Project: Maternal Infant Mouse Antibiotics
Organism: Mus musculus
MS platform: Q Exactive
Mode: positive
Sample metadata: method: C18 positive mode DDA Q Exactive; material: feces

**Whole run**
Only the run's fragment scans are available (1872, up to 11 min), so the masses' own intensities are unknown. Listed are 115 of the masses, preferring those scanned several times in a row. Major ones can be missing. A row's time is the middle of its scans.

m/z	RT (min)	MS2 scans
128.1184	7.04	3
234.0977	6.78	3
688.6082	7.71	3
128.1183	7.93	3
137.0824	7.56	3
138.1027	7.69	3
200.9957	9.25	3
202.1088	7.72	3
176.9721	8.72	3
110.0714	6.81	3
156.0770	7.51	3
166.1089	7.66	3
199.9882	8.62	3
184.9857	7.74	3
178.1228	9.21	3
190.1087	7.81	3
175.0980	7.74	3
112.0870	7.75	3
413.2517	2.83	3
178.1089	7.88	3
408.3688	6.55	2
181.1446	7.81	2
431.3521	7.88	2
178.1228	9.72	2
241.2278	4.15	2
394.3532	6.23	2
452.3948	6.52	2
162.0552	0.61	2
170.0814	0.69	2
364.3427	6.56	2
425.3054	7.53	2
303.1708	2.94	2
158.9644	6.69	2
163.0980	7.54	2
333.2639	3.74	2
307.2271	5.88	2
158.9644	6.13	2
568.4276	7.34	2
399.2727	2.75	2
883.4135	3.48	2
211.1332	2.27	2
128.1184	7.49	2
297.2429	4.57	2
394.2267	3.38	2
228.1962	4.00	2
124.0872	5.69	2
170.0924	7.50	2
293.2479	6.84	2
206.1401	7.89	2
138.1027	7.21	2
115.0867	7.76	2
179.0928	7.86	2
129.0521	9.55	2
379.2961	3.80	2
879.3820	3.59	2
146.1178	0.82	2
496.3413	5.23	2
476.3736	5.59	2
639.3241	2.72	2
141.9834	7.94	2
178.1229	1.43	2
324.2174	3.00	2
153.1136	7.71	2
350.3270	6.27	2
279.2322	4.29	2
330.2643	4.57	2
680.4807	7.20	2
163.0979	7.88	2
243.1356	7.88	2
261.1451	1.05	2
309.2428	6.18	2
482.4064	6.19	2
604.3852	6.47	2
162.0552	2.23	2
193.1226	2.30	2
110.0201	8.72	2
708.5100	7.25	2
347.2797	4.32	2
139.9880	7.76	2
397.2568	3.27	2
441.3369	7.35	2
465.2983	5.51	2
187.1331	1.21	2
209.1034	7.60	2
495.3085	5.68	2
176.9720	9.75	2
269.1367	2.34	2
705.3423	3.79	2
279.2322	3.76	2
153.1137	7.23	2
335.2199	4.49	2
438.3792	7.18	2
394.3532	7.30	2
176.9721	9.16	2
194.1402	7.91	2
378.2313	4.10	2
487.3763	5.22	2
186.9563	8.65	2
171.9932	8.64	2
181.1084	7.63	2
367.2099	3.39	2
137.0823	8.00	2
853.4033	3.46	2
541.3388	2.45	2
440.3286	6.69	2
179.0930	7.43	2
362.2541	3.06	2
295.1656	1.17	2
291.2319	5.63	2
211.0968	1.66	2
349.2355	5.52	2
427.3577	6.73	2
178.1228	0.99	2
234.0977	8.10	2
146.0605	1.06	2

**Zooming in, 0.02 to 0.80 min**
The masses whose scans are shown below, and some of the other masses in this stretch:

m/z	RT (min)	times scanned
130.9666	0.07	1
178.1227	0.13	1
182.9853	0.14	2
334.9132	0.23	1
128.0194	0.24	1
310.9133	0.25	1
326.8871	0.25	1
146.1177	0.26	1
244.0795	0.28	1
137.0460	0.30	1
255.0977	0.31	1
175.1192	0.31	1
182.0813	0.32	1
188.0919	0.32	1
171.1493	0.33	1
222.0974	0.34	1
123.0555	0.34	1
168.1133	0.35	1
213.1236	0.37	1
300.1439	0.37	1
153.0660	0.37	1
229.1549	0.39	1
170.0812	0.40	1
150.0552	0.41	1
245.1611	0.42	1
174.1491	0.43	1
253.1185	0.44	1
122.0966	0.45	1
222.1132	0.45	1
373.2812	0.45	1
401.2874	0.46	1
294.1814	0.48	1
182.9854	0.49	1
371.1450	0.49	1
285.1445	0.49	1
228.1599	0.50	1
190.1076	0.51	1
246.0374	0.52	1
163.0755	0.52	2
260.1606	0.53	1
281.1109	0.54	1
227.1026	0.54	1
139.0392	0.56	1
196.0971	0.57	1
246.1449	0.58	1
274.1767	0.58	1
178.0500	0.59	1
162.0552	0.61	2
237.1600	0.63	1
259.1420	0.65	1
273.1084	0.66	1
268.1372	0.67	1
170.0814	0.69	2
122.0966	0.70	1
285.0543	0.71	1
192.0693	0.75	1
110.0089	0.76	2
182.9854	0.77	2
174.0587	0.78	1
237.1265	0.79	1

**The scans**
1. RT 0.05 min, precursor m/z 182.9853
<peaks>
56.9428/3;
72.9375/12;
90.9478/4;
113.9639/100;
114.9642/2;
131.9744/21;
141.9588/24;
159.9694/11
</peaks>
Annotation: Reads as inorganic or metal-containing ion. Confidence 0.80.

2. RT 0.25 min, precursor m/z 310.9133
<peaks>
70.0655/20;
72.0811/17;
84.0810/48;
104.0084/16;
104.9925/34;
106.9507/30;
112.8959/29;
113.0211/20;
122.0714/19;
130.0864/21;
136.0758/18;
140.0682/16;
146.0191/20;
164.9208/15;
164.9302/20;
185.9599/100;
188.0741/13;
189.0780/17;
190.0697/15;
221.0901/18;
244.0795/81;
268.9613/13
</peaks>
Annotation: Low-mass fragments fit 84.0810 C5H10N+, 72.0811 C4H10N+, 70.0655 C4H8N+. Often a marker: 84.0810 (lysine or pipecolate immonium), 70.0655 (proline immonium); isomers are possible.

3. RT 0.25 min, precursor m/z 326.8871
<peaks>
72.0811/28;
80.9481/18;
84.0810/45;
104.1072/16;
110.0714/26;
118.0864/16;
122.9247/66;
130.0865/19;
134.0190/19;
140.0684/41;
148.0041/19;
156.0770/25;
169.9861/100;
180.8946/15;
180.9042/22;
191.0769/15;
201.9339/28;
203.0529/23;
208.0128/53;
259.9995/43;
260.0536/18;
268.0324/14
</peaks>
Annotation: Low-mass fragments fit 118.0864 C5H12NO2+, 110.0714 C5H8N3+, 104.1072 C5H14NO+, 84.0810 C5H10N+, 72.0811 C4H10N+. Often a marker: 110.0714 (histidine immonium), 104.1072 (choline), 84.0810 (lysine or pipecolate immonium); isomers are possible.

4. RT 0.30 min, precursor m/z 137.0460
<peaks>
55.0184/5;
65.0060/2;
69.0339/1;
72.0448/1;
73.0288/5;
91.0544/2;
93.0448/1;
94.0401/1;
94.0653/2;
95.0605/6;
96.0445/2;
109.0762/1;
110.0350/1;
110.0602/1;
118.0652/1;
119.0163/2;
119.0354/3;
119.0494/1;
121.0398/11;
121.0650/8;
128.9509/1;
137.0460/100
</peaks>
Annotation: Ion formula C5H5N4O+; adduct and structure open.

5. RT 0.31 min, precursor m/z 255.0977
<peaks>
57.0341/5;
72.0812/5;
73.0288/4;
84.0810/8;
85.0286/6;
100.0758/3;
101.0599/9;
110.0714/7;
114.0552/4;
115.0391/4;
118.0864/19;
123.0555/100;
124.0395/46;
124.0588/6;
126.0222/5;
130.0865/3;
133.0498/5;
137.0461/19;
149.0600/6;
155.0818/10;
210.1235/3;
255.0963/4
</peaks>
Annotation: Likely Nicotinamide riboside, NC(=O)c1ccc[n+](C2OC(CO)C(O)C2O)c1 or a close isomer (C11H15N2O5, [M]+). Confidence 0.73.
Structure candidates, most likely first: Nicotinamide riboside, NC(=O)c1ccc[n+](C2OC(CO)C(O)C2O)c1 as [M]+ 0.43; O=C(NC1OC(CO)C(O)C1O)c1ccccn1 as [M+H]+ 0.17; something else 0.40
Fragment ions: m/z 255.0963 precursor; m/z 155.0818 C7H11N2O2+; m/z 149.0600 C9H9O2+; m/z 133.0498 C5H9O4+; m/z 124.0395 C6H6NO2+; m/z 123.0555 C6H7N2O+; m/z 118.0864 C5H12NO2+; m/z 101.0599 C5H9O2+; m/z 85.0286 C4H5O2+; m/z 84.0810 C5H10N+; m/z 72.0812 C4H10N+; m/z 57.0341 C3H5O+

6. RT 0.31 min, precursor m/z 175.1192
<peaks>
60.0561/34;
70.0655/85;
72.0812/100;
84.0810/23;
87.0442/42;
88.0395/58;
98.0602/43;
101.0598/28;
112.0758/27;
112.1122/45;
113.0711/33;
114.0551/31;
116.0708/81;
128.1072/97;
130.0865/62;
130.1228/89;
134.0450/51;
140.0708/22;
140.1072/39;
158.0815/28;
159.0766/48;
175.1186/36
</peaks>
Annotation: [M+H]+ of C6H14N4O2; best candidate, uncertain: Arginine, NC(N)=NCCCC(N)C(=O)O. Confidence 0.56. Likely class: Carboxylic acids and derivatives.
Structure candidates for C6H14N4O2 [M+H]+, most likely first: Arginine, NC(N)=NCCCC(N)C(=O)O 0.56; 2-[3-(diaminomethylideneamino)propylamino]acetic acid, NC(N)=NCCCNCC(=O)O 0.05; NCCCCNC(=O)C1(O)NN1 (in silico) 0.03; something else 0.36
Fragment ions: m/z 175.1186 precursor; m/z 116.0708 C5H10NO2+ (CH5N3 lost); m/z 114.0551 C5H8NO2+ (CH7N3 lost); m/z 113.0711 C5H9N2O+ (CH6N2O lost); m/z 98.0602 C5H8NO+ (CH7N3O lost); m/z 88.0395 C3H6NO2+ (C3H9N3 lost); m/z 87.0442 C4H7O2+ (C2H8N4 lost); m/z 84.0810 C5H10N+ (CH5N3O2 lost); m/z 72.0812 C4H10N+; m/z 70.0655 C4H8N+

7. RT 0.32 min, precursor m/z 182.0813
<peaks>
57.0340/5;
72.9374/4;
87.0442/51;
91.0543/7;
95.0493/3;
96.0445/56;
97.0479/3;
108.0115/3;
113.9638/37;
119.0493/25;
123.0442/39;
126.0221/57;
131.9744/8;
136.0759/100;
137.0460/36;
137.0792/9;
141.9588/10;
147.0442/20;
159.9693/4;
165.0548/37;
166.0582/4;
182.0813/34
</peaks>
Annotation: Precursor loses NH3 to 165.0548, H2O + NH3 to 147.0442, CH2O2 to 136.0759. Low-mass fragments fit 137.0460 C5H5N4O+, 136.0759 C8H10NO+, 123.0442 C7H7O2+, 96.0445 C5H6NO+, 91.0543 C7H7+, 87.0442 C4H7O2+. Often a marker: 136.0759 (tyrosine immonium); isomers are possible.

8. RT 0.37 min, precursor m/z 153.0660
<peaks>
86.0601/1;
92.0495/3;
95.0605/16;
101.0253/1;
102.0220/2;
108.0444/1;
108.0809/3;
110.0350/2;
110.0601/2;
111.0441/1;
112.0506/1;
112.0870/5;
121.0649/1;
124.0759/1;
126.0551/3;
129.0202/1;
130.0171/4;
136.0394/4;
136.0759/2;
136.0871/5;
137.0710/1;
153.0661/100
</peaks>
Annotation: C7H9N2O2+; most likely C7H8N2O2 as [M+H]+. No structure assigned. Confidence 0.91.
Structure candidates for C7H8N2O2 [M+H]+, most likely first: N1-Methyl-2-pyridone-5-carboxamide, Cn1cc(C(N)=O)ccc1=O 0.34; something else 0.66
Fragment ions: m/z 153.0661 precursor; m/z 136.0394 C7H6NO2+ (NH3 lost); m/z 126.0551 C6H8NO2+ (HCN lost); m/z 111.0441 C6H7O2+ (CH2N2 lost); m/z 110.0601 C6H8NO+ (HNCO lost); m/z 108.0444 C6H6NO+ (CH3NO lost); m/z 95.0605 C5H7N2+ (C2H2O2 lost); m/z 92.0495 C6H6N+ (CH3NO2 lost); m/z 86.0601 C4H8NO+ (C3HNO lost)

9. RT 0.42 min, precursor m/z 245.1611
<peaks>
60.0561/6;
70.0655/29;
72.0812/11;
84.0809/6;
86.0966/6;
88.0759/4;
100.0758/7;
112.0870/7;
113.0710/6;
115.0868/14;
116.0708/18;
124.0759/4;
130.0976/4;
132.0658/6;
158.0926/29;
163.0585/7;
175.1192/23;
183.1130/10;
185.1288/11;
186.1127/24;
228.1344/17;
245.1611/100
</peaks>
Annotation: C10H20N4O3, [M+H]+: C4:0 N-Acyl Arginine or an isomer (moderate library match). OC(=O)C(CCCN=C(N)N)NC(=O)CCC.
Fragment ions: m/z 245.1611 precursor; m/z 228.1344 C10H18N3O3+ (NH3 lost); m/z 186.1127 C9H16NO3+ (CH5N3 lost); m/z 185.1288 C9H17N2O2+ (CH4N2O lost); m/z 175.1192 C6H15N4O2+ (C4H6O lost); m/z 158.0926 C6H12N3O2+ (C4H9NO lost); m/z 130.0976 C5H12N3O+; m/z 116.0708 C5H10NO2+; m/z 115.0868 C5H11N2O+; m/z 113.0710 C5H9N2O+; m/z 112.0870 C5H10N3+; m/z 100.0758 C5H10NO+; m/z 88.0759 C4H10NO+; m/z 72.0812 C4H10N+; m/z 70.0655 C4H8N+

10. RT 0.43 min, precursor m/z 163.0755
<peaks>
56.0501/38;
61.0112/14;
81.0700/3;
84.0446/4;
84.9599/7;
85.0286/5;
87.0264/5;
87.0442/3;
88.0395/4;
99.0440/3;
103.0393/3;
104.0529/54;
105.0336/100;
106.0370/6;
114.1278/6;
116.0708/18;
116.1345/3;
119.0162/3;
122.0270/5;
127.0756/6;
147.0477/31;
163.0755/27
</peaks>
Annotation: Ion formula C10H11O2+; adduct and structure open.

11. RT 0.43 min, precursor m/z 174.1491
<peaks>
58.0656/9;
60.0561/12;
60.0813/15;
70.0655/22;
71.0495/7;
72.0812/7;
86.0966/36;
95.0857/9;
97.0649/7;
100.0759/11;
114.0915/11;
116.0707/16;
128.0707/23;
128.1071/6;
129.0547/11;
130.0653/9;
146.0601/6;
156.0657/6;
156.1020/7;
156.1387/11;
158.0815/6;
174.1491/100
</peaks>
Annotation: C9H20NO2+; most likely C9H19NO2 as [M+H]+. No structure assigned. Confidence 0.76.
Fragment ions: m/z 174.1491 precursor; m/z 156.1387 C9H18NO+ (H2O lost); m/z 128.1071 C7H14NO+ (C2H6O lost); m/z 116.0707 C5H10NO2+ (C4H10 lost); m/z 114.0915 C6H12NO+ (C3H8O lost); m/z 100.0759 C5H10NO+ (C4H10O lost); m/z 97.0649 C6H9O+; m/z 95.0857 C7H11+; m/z 86.0966 C5H12N+ (C4H8O2 lost); m/z 72.0812 C4H10N+; m/z 71.0495 C4H7O+; m/z 70.0655 C4H8N+; m/z 60.0813 C3H10N+; m/z 58.0656 C3H8N+

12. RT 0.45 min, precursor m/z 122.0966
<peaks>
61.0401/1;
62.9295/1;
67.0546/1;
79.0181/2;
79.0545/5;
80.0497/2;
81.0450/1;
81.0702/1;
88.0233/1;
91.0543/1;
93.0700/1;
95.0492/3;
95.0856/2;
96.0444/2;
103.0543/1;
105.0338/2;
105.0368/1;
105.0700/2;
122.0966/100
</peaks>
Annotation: C8H12N+; most likely C8H11N as [M+H]+. No structure assigned. Confidence 0.82.
Structure candidates for C8H11N [M+H]+, most likely first: Phenethylamine, NCCc1ccccc1 0.13; 4-(cyclopropen-1-yl)-3-methylbut-3-en-1-imine, CC(=CC1=CC1)CC=N 0.04; (2-methylcyclohexa-1,3-dien-1-yl)methanimine, CC1=C(C=N)CCC=C1 0.04; something else 0.79
Fragment ions: m/z 122.0966 precursor; m/z 105.0700 C8H9+ (NH3 lost); m/z 95.0856 C7H11+ (HCN lost); m/z 93.0700 C7H9+ (CH3N lost); m/z 91.0543 C7H7+ (CH5N lost); m/z 81.0702 C6H9+ (C2H3N lost); m/z 80.0497 C5H6N+ (C3H6 lost); m/z 79.0545 C6H7+ (C2H5N lost); m/z 67.0546 C5H7+ (C3H5N lost)

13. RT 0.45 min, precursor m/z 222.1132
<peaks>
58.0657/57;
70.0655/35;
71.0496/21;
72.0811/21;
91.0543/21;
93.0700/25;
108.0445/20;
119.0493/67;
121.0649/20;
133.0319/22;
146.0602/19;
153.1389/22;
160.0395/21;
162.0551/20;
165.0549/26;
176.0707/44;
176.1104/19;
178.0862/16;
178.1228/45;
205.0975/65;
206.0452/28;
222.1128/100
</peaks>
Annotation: Best ion formula, uncertain: C12H16NO3+. Confidence 0.84.
Fragment ions: m/z 222.1128 precursor; m/z 178.1228 C11H16NO+ (CO2 lost); m/z 178.0862 C10H12NO2+ (C2H4O lost); m/z 176.0707 C10H10NO2+ (C2H6O lost); m/z 165.0549 C9H9O3+ (C3H7N lost); m/z 162.0551 C9H8NO2+ (C3H8O lost); m/z 160.0395 C9H6NO2+; m/z 146.0602 C9H8NO+ (C3H8O2 lost); m/z 121.0649 C8H9O+; m/z 119.0493 C8H7O+; m/z 108.0445 C6H6NO+; m/z 93.0700 C7H9+; m/z 91.0543 C7H7+; m/z 72.0811 C4H10N+; m/z 71.0496 C4H7O+; m/z 70.0655 C4H8N+; m/z 58.0657 C3H8N+

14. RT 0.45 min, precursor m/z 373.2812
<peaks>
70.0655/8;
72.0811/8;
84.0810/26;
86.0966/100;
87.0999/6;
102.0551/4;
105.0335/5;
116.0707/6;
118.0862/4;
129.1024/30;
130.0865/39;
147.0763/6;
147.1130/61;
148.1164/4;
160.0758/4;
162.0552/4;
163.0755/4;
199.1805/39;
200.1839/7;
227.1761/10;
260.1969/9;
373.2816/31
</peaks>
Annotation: [M+H]+ of isoleucylisoleucyllysine (C18H36N4O4); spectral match. OC(=O)C(CCCCN)NC(=O)C(NC(=O)C(N)C(C)CC)C(C)CC Isomers are not excluded. Belongs to Polypeptides.
Fragment ions: m/z 373.2816 precursor; m/z 260.1969 C12H26N3O3+; m/z 227.1761 C12H23N2O2+; m/z 199.1805 C11H23N2O+; m/z 147.1130 C6H15N2O2+; m/z 130.0865 C6H12NO2+; m/z 129.1024 C6H13N2O+; m/z 118.0862 C5H12NO2+; m/z 116.0707 C5H10NO2+; m/z 102.0551 C4H8NO2+; m/z 86.0966 C5H12N+; m/z 84.0810 C5H10N+; m/z 72.0811 C4H10N+; m/z 70.0655 C4H8N+

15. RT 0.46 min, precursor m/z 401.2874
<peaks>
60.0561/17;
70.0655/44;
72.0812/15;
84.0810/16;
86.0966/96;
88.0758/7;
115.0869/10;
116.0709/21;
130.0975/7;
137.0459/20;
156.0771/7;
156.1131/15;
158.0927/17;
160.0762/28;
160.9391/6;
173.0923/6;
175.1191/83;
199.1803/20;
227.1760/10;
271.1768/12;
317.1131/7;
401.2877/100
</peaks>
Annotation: isoleucylleucylarginine, CCC(C)C(N)C(=O)NC(CC(C)C)C(=O)NC(CCCN=C(N)N)C(=O)O or a close isomer (C18H36N6O4, [M+H]+). Confidence 0.95.
Fragment ions: m/z 401.2877 precursor; m/z 271.1768 C12H23N4O3+; m/z 227.1760 C12H23N2O2+; m/z 199.1803 C11H23N2O+; m/z 175.1191 C6H15N4O2+; m/z 173.0923 C7H13N2O3+; m/z 160.0762 C10H10NO+; m/z 158.0927 C6H12N3O2+; m/z 156.1131 C7H14N3O+; m/z 156.0771 C6H10N3O2+; m/z 137.0459 C5H5N4O+; m/z 130.0975 C5H12N3O+; m/z 116.0709 C5H10NO2+; m/z 115.0869 C5H11N2O+; m/z 88.0758 C4H10NO+; m/z 86.0966 C5H12N+; m/z 84.0810 C5H10N+; m/z 72.0812 C4H10N+; m/z 70.0655 C4H8N+

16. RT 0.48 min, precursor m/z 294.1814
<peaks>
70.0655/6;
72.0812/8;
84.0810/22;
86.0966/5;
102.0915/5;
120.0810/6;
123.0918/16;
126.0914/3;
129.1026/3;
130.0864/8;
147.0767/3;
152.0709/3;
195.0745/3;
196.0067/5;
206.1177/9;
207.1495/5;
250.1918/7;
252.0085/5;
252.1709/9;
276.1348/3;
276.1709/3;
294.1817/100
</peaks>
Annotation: Best ion formula, uncertain: C15H24N3O3+. Another ion of the same compound would help confirm this. Confidence 0.89.
Fragment ions: m/z 294.1817 precursor; m/z 276.1709 C15H22N3O2+ (H2O lost); m/z 252.1709 C13H22N3O2+ (C2H2O lost); m/z 250.1918 C14H24N3O+ (CO2 lost); m/z 207.1495 C12H19N2O+ (C3H5NO2 lost); m/z 206.1177 C12H16NO2+ (C3H8N2O lost); m/z 152.0709 C8H10NO2+; m/z 147.0767 C5H11N2O3+; m/z 130.0864 C6H12NO2+; m/z 129.1026 C6H13N2O+; m/z 126.0914 C7H12NO+; m/z 123.0918 C7H11N2+; m/z 120.0810 C8H10N+; m/z 102.0915 C5H12NO+; m/z 86.0966 C5H12N+; m/z 84.0810 C5H10N+; m/z 72.0812 C4H10N+; m/z 70.0655 C4H8N+

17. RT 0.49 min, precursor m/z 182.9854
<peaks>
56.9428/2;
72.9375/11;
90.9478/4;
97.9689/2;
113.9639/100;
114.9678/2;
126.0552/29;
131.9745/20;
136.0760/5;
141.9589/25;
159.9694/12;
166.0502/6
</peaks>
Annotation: Reads as inorganic or metal-containing ion. Confidence 0.80.

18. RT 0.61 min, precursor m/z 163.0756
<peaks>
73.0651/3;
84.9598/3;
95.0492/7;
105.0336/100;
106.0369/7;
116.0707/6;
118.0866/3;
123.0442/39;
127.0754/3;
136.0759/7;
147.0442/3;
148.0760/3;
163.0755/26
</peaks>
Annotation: C10H11O2+; most likely C10H10O2 as [M+H]+. No structure assigned. Confidence 0.88.
Structure candidates, most likely first: 1-(7-methoxycyclohepta-1,3,4,6-tetraen-1-yl)ethanone, COC1=CC=C=CC=C1C(C)=O as [M+H]+ 0.10; Allyl benzoate, C=CCOC(=O)c1ccccc1 as [M+H]+ 0.10; CC(C)C(=O)c1ccc(O)c(O)c1 as [M+H-H2O]+ 0.09; something else 0.71
Fragment ions: m/z 163.0755 precursor; m/z 123.0442 C7H7O2+ (C3H4 lost); m/z 105.0336 C7H5O+ (C3H6O lost); m/z 95.0492 C6H7O+ (C4H4O lost)

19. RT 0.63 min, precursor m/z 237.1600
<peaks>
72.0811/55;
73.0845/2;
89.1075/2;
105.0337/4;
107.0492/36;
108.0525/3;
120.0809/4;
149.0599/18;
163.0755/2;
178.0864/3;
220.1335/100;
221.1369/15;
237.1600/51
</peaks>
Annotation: [M+H]+ of C13H20N2O2; best candidate, uncertain: N-(4-aminobutyl)-3-(4-hydroxyphenyl)propanimidic acid, NCCCCNC(=O)CCc1ccc(O)cc1. Confidence 0.53.
Structure candidates for C13H20N2O2 [M+H]+, most likely first: N-(4-aminobutyl)-3-(4-hydroxyphenyl)propanimidic acid, NCCCCNC(=O)CCc1ccc(O)cc1 0.53; N-(4-aminobutyl)-3-(2-hydroxyphenyl)propanamide, NCCCCNC(=O)CCc1ccccc1O 0.09; something else 0.38
Fragment ions: m/z 237.1600 precursor; m/z 220.1335 C13H18NO2+ (NH3 lost); m/z 149.0599 C9H9O2+ (C4H12N2 lost); m/z 107.0492 C7H7O+; m/z 72.0811 C4H10N+

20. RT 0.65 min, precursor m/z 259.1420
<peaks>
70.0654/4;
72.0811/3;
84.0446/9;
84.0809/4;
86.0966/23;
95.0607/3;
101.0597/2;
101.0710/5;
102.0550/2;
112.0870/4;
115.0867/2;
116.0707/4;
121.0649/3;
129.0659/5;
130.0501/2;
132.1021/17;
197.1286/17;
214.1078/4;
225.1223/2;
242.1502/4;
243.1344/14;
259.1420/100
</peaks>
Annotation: Comes out with scan 19, and the two masses fit one molecule, C13H20N2O2, as [M+H]+ there and [M+Na]+ here. The ion is then C13H20N2NaO2+.
Fragment ions: m/z 259.1420 precursor; m/z 214.1078 C11H15N2NaO+•; m/z 197.1286 C10H17N2O2+ (C3H3Na lost); m/z 132.1021 C6H14NO2+; m/z 129.0659 C5H9N2O2+; m/z 121.0649 C8H9O+; m/z 116.0707 C5H10NO2+; m/z 115.0867 C5H11N2O+; m/z 102.0550 C4H8NO2+; m/z 101.0710 C4H9N2O+; m/z 101.0597 C5H9O2+; m/z 95.0607 C5H7N2+; m/z 86.0966 C5H12N+; m/z 84.0809 C5H10N+; m/z 84.0446 C4H6NO+; m/z 72.0811 C4H10N+; m/z 70.0654 C4H8N+

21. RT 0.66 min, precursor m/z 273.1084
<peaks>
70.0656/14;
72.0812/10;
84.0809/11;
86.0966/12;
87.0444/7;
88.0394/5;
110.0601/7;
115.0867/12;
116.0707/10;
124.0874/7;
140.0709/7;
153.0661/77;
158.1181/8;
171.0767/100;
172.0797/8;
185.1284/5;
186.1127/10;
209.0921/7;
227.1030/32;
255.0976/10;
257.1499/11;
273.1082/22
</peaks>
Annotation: C11H17N2O6+; most likely C11H16N2O6 as [M+H]+. No structure assigned. Confidence 0.84.
Fragment ions: m/z 273.1082 precursor; m/z 255.0976 C11H15N2O5+ (H2O lost); m/z 227.1030 C10H15N2O4+ (CH2O2 lost); m/z 209.0921 C10H13N2O3+ (CH2O2 + H2O lost); m/z 186.1127 C9H16NO3+ (C2HNO3 lost); m/z 185.1284 C9H17N2O2+ (C2O4 lost); m/z 171.0767 C7H11N2O3+; m/z 158.1181 C8H16NO2+; m/z 153.0661 C7H9N2O2+; m/z 140.0709 C7H10NO2+; m/z 116.0707 C5H10NO2+; m/z 115.0867 C5H11N2O+; m/z 110.0601 C6H8NO+; m/z 88.0394 C3H6NO2+; m/z 87.0444 C4H7O2+; m/z 86.0966 C5H12N+; m/z 84.0809 C5H10N+; m/z 72.0812 C4H10N+; m/z 70.0656 C4H8N+

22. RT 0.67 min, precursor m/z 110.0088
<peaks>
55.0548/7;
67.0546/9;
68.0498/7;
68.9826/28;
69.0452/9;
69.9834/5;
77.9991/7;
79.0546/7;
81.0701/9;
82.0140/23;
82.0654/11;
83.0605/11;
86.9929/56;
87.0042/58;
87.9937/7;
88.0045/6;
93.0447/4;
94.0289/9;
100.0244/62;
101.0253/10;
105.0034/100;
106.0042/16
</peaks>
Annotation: Likely magnesium adduct ion: MgC3H4NO2+. Confidence 0.79.

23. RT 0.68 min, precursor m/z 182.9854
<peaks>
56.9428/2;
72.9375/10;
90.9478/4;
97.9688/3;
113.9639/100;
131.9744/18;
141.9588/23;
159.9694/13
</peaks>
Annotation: Reads as inorganic or metal-containing ion. Confidence 0.80.

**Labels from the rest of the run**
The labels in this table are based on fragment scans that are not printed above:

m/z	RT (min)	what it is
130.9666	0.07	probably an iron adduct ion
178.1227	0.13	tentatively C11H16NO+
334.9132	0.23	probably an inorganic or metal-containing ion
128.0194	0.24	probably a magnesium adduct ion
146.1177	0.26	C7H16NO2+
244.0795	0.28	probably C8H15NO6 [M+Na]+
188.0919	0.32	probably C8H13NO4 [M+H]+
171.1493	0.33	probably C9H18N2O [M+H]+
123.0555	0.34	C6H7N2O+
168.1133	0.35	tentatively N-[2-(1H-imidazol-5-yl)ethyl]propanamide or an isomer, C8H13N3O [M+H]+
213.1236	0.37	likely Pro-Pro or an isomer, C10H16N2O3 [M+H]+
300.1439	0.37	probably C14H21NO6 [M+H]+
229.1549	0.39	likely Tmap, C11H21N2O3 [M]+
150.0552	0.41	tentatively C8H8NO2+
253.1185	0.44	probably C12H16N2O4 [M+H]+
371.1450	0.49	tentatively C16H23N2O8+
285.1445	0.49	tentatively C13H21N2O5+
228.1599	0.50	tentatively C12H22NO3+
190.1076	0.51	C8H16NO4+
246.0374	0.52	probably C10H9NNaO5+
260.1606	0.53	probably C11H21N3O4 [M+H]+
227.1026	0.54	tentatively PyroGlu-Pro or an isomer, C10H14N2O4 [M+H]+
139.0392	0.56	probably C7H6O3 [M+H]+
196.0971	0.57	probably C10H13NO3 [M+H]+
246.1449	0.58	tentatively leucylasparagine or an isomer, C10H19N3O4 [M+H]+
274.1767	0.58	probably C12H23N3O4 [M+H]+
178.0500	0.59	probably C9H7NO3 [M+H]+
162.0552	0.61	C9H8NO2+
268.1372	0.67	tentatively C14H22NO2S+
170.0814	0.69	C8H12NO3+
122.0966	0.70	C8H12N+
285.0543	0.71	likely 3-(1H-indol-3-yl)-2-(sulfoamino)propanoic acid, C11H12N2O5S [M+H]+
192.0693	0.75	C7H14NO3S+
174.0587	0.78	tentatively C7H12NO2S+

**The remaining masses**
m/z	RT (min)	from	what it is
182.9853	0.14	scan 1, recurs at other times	probably an inorganic or metal-containing ion (perhaps background, or a peak's tail)
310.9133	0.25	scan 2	unknown
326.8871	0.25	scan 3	unknown
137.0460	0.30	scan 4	probably C5H5N4O+
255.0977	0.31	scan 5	likely Nicotinamide riboside or an isomer, C11H15N2O5 [M]+
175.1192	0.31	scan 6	tentatively Arginine, C6H14N4O2 [M+H]+
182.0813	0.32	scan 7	unknown
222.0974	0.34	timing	probably [M+H]+ of the molecule that gives 244.0795 (C8H15NO6)
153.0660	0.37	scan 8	probably C7H8N2O2 [M+H]+
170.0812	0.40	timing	probably [M+H-H2O]+ of the molecule that gives 188.0919 (C8H13NO4)
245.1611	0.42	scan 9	tentatively C4:0 N-Acyl Arginine or an isomer, C10H20N4O3 [M+H]+
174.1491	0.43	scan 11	probably C9H19NO2 [M+H]+
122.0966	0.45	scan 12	probably C8H11N [M+H]+
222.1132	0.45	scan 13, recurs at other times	tentatively C12H16NO3+ (perhaps background, or a peak's tail)
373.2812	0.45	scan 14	putatively isoleucylisoleucyllysine or an isomer, C18H36N4O4 [M+H]+
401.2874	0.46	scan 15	isoleucylleucylarginine or an isomer, C18H36N6O4 [M+H]+
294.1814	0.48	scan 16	tentatively C15H24N3O3+
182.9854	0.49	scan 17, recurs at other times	probably an inorganic or metal-containing ion (perhaps background, or a peak's tail)
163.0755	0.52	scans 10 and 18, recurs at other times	probably C10H10O2 [M+H]+ (perhaps background, or a peak's tail)
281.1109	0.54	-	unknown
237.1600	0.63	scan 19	tentatively N-(4-aminobutyl)-3-(4-hydroxyphenyl)propanimidic acid, C13H20N2O2 [M+H]+
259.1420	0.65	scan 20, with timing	probably [M+Na]+ of the molecule that gives 237.1600 (C13H20N2O2)
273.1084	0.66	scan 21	probably C11H16N2O6 [M+H]+
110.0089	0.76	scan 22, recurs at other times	probably a magnesium adduct ion (perhaps background, or a peak's tail)
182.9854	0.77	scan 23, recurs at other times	probably an inorganic or metal-containing ion (perhaps background, or a peak's tail)
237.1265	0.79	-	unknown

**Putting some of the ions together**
- At 0.28 min, 2 masses probably come from one molecule, C8H15NO6: 244.0795 [M+Na]+ and 222.0974 [M+H]+.
- At 0.32 min, 2 masses probably come from one molecule, C8H13NO4: 188.0919 [M+H]+ and 170.0812 [M+H-H2O]+.
- At 0.63 min, 2 masses probably come from one molecule, tentatively N-(4-aminobutyl)-3-(4-hydroxyphenyl)propanimidic acid (C13H20N2O2): 237.1600 [M+H]+ and 259.1420 [M+Na]+.